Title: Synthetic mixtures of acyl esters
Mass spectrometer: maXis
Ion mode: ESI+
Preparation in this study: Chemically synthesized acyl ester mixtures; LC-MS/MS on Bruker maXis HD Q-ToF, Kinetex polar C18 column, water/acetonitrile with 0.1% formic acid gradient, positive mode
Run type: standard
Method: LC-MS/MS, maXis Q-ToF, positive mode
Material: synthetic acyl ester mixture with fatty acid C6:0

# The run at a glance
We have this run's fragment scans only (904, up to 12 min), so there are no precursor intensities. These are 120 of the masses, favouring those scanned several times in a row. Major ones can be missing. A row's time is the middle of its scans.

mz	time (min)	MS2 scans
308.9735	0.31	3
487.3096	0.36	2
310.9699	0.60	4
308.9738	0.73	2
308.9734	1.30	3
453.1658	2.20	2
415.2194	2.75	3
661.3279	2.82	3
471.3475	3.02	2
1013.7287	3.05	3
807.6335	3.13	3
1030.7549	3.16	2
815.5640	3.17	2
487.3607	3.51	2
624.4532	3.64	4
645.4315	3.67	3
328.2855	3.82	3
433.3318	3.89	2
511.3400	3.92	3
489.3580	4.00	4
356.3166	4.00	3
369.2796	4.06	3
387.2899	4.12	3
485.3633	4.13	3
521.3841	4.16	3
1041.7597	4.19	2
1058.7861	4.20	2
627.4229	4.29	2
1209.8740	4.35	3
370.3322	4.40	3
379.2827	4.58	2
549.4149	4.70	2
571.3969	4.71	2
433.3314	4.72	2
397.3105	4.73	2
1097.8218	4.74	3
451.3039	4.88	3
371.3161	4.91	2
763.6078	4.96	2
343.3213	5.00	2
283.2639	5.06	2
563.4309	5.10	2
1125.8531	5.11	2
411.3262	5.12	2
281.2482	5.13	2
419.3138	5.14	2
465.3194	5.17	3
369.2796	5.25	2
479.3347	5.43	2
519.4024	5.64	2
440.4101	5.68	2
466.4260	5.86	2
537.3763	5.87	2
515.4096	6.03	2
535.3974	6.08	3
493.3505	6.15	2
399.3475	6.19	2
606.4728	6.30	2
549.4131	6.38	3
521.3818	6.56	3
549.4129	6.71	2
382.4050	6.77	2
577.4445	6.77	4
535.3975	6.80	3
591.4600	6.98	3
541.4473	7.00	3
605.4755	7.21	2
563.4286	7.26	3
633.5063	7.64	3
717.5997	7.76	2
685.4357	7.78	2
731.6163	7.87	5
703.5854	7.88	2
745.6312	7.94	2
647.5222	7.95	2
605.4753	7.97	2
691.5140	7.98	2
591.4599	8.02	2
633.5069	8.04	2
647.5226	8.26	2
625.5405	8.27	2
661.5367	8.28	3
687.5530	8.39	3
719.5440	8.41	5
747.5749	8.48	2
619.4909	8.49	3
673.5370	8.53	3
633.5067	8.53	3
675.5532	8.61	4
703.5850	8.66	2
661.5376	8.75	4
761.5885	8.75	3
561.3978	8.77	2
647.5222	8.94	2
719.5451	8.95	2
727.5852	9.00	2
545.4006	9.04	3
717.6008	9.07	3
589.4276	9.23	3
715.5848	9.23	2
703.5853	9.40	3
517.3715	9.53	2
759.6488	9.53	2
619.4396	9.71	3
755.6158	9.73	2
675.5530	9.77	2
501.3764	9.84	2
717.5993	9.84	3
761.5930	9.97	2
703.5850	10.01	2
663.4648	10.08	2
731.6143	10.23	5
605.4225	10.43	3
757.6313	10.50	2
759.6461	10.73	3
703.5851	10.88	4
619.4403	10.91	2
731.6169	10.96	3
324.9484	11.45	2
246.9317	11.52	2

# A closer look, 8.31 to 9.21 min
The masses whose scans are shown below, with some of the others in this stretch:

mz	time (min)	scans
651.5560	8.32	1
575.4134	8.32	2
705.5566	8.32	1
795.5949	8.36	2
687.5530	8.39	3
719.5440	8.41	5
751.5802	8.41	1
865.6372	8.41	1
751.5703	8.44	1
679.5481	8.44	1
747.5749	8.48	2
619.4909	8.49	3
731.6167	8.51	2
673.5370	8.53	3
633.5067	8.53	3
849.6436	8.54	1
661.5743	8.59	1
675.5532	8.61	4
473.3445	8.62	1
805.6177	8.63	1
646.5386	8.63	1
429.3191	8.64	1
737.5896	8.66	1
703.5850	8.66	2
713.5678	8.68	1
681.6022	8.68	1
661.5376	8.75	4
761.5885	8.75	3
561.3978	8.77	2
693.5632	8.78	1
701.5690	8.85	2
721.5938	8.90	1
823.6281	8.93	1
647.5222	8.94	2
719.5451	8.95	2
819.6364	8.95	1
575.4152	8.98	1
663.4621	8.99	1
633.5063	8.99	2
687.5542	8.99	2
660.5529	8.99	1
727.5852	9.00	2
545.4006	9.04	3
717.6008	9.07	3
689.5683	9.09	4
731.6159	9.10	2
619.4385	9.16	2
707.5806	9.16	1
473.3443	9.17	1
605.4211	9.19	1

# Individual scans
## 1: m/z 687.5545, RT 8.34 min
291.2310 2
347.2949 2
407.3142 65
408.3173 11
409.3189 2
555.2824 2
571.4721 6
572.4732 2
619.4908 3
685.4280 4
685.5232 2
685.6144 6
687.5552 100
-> Likely formula C41H76O6 ([M+Na]+, ion C41H76NaO6+). Confidence 0.71.
Peak assignments:
  619.4908 = C36H68NaO6+
  687.5552 = C41H76NaO6+ (precursor)

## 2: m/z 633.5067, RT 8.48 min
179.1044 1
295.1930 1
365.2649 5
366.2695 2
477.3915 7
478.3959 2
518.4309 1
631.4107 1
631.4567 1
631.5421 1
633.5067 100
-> Ion formula probably C37H70NaO6+. Confidence 0.74.
Peak assignments:
  179.1044 = C9H16NaO2+
  365.2649 = C20H38NaO4+
  633.5067 = C37H70NaO6+ (precursor)

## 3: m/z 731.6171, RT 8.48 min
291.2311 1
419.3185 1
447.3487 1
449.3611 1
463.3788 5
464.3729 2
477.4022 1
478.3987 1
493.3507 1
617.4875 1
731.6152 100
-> Ion formula probably C44H84NaO6+. This scan alone may not settle the call. Confidence 0.77.
Peak assignments:
  291.2311 = C19H31O2+
  463.3788 = C29H51O4+
  493.3507 = C27H50NaO6+
  731.6152 = C44H84NaO6+ (precursor)

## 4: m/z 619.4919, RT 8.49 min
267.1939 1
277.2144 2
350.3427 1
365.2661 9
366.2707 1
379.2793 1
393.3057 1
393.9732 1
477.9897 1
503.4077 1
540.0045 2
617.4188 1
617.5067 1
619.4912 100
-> Ion formula probably C36H68NaO6+. Confidence 0.67.
Peak assignments:
  267.1939 = C16H27O3+
  365.2661 = C20H38NaO4+
  503.4077 = C30H56NaO4+
  619.4912 = C36H68NaO6+ (precursor)

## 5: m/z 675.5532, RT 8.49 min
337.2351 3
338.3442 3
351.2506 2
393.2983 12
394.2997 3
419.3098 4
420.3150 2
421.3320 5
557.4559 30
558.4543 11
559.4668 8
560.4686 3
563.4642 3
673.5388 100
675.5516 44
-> Ion formula probably C42H75O6+. This scan alone may not settle the call.

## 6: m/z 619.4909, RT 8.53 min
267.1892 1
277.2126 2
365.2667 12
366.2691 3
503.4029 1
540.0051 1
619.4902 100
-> Ion formula probably C36H68NaO6+. Confidence 0.67.
Peak assignments:
  277.2126 = C16H30NaO2+
  619.4902 = C36H68NaO6+ (precursor)

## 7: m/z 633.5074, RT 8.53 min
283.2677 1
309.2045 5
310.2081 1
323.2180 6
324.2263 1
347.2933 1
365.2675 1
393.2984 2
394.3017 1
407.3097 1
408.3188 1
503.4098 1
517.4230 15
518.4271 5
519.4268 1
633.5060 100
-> Ion formula probably C37H70NaO6+. This scan alone may not settle the call. Confidence 0.73.
Peak assignments:
  323.2180 = C17H32NaO4+
  365.2675 = C22H37O4+
  517.4230 = C31H58NaO4+
  633.5060 = C37H70NaO6+ (precursor)

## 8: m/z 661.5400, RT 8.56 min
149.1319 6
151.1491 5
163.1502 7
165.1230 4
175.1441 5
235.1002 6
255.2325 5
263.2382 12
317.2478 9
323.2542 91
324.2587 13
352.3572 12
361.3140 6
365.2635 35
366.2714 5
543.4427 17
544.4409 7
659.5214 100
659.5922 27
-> Ion formula probably C39H74NaO6+. This scan alone may not settle the call.

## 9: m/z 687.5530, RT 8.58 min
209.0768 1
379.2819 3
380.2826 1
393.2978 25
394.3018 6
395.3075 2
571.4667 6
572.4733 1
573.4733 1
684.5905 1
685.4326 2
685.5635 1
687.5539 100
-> Ion formula probably C41H76NaO6+. Another ion of the same compound would help confirm this. Confidence 0.73.
Peak assignments:
  571.4667 = C35H64NaO4+
  687.5539 = C41H76NaO6+ (precursor)

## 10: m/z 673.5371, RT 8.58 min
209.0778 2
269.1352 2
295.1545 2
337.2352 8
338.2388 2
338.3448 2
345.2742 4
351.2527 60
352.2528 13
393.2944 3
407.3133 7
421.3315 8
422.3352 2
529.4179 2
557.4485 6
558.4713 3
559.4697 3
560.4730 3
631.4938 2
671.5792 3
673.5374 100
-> Ion formula probably C40H74NaO6+. This scan alone may not settle the call. Confidence 0.74.
Peak assignments:
  345.2742 = C21H38NaO2+
  351.2527 = C21H35O4+
  421.3315 = C26H45O4+
  673.5374 = C40H74NaO6+ (precursor)

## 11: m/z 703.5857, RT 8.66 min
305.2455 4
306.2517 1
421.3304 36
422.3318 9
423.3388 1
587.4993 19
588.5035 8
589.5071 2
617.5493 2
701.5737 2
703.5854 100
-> Ion formula probably C42H80NaO6+. This scan alone may not settle the call. Confidence 0.72.
Peak assignments:
  305.2455 = C18H34NaO2+
  421.3304 = C26H45O4+
  587.4993 = C36H68NaO4+
  703.5854 = C42H80NaO6+ (precursor)

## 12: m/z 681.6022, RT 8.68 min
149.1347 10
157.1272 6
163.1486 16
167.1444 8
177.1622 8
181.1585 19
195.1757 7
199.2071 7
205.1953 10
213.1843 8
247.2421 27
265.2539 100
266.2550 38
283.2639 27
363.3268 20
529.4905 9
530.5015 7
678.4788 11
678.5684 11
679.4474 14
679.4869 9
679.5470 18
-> Likely formula C42H80O6 ([M+H]+, ion C42H81O6+).

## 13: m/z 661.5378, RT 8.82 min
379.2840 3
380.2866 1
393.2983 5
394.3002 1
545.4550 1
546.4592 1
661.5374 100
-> Ion formula probably C39H74NaO6+.
Peak assignments:
  379.2840 = C23H39O4+
  545.4550 = C33H62NaO4+
  661.5374 = C39H74NaO6+ (precursor)

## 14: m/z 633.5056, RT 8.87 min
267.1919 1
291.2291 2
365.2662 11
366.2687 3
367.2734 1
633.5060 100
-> Ion formula probably C37H70NaO6+. Confidence 0.86.
Peak assignments:
  267.1919 = C14H28NaO3+
  291.2291 = C17H32NaO2+
  633.5060 = C37H70NaO6+ (precursor)

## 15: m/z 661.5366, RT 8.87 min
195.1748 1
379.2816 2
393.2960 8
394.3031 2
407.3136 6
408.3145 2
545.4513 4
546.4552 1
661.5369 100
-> Ion formula probably C39H74NaO6+.
Peak assignments:
  195.1748 = C13H23O+
  379.2816 = C21H40NaO4+
  393.2960 = C22H42NaO4+
  545.4513 = C33H62NaO4+
  661.5369 = C39H74NaO6+ (precursor)

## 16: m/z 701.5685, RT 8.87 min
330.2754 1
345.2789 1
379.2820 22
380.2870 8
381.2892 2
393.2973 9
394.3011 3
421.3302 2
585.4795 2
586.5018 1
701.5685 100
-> Ion formula probably C44H77O6+. This scan alone may not settle the call. Confidence 0.51.
Peak assignments:
  345.2789 = C23H37O2+
  379.2820 = C23H39O4+
  393.2973 = C24H41O4+
  421.3302 = C26H45O4+
  701.5685 = C44H77O6+ (precursor)

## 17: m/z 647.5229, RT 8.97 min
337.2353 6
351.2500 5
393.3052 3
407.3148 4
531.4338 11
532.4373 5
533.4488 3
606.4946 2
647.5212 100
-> Ion formula probably C38H72NaO6+. This scan alone may not settle the call.

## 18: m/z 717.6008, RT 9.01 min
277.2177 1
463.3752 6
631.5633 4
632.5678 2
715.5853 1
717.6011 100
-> Ion formula probably C43H82NaO6+. Confidence 0.89.

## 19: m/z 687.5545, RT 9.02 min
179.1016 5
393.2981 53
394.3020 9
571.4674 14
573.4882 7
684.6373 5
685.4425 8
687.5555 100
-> Ion formula probably C41H76NaO6+.
Peak assignments:
  571.4674 = C35H64NaO4+
  573.4882 = C37H65O4+
  687.5555 = C41H76NaO6+ (precursor)

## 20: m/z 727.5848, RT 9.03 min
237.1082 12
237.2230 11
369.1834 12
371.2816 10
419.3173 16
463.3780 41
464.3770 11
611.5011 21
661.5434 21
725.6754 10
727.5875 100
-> Ion formula probably C44H80NaO6+. This scan alone may not settle the call.

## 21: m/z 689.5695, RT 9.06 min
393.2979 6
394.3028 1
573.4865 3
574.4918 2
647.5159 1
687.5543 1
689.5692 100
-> Ion formula probably C41H78NaO6+. Confidence 0.51.
Peak assignments:
  573.4865 = C35H66NaO4+
  689.5692 = C41H78NaO6+ (precursor)

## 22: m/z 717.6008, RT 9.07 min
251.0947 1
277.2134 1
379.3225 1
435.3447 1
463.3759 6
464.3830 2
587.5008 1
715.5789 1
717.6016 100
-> Ion formula probably C45H81O6+.
Peak assignments:
  435.3447 = C27H47O4+
  463.3759 = C29H51O4+
  464.3830 = C29H52O4+•
  587.5008 = C38H67O4+
  717.6016 = C45H81O6+ (precursor)

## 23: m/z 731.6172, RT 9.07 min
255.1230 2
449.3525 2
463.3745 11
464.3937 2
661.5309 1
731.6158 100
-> Ion formula probably C44H84NaO6+. Confidence 0.83.
Peak assignments:
  255.1230 = C13H19O5+
  463.3745 = C27H52NaO4+
  731.6158 = C44H84NaO6+ (precursor)

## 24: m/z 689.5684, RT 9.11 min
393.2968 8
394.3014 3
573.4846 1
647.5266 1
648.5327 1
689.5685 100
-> Likely formula C41H78O6 ([M+Na]+, ion C41H78NaO6+). Confidence 0.90. Likely class: Glycerolipids. This scan alone may not settle the call.
Peak assignments:
  393.2968 = C22H42NaO4+
  573.4846 = C35H66NaO4+
  689.5685 = C41H78NaO6+ (precursor)

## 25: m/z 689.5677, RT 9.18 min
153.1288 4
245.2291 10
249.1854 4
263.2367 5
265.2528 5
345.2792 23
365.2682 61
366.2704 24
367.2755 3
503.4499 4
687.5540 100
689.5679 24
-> Ion formula probably C41H78NaO6+. This scan alone may not settle the call.

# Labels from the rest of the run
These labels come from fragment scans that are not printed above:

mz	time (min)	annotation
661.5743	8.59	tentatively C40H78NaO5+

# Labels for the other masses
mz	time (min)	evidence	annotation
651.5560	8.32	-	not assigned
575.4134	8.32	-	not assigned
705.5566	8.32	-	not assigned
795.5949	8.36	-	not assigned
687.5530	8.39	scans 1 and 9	probably C41H76O6 [M+Na]+
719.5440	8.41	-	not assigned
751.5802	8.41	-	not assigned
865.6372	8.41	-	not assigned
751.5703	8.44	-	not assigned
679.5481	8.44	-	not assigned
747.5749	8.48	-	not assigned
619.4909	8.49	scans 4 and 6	tentatively C36H68NaO6+
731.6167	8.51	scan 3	tentatively C44H84NaO6+
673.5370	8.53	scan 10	tentatively C40H74NaO6+
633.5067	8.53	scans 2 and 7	tentatively C37H70NaO6+
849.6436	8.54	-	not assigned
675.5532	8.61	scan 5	tentatively C42H75O6+
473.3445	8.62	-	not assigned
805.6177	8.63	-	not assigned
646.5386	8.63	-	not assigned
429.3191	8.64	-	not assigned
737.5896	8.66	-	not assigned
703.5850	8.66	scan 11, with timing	probably [M+Na]+ of the molecule that gives 681.6022 (C42H80O6)
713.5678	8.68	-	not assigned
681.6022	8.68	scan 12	probably C42H80O6 [M+H]+
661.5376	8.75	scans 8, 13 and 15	tentatively C39H74NaO6+
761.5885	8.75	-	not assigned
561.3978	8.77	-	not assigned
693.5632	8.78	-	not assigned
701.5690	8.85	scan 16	tentatively C44H77O6+
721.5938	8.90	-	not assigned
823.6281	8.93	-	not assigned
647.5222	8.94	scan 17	tentatively C38H72NaO6+
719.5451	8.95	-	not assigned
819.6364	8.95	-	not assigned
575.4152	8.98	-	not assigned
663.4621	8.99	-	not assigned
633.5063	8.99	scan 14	tentatively C37H70NaO6+
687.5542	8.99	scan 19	tentatively C41H76NaO6+
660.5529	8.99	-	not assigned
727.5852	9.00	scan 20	tentatively C44H80NaO6+
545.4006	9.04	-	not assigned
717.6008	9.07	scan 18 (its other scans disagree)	tentatively C43H82NaO6+
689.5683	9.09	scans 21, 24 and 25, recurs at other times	probably C41H78O6 [M+Na]+ (perhaps background, or a peak's tail)
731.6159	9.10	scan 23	tentatively C44H84NaO6+
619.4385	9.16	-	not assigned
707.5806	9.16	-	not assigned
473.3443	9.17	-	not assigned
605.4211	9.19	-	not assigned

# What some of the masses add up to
- At 8.68 min, 2 masses probably come from one molecule, C42H80O6: 681.6022 [M+H]+ and 703.5850 [M+Na]+.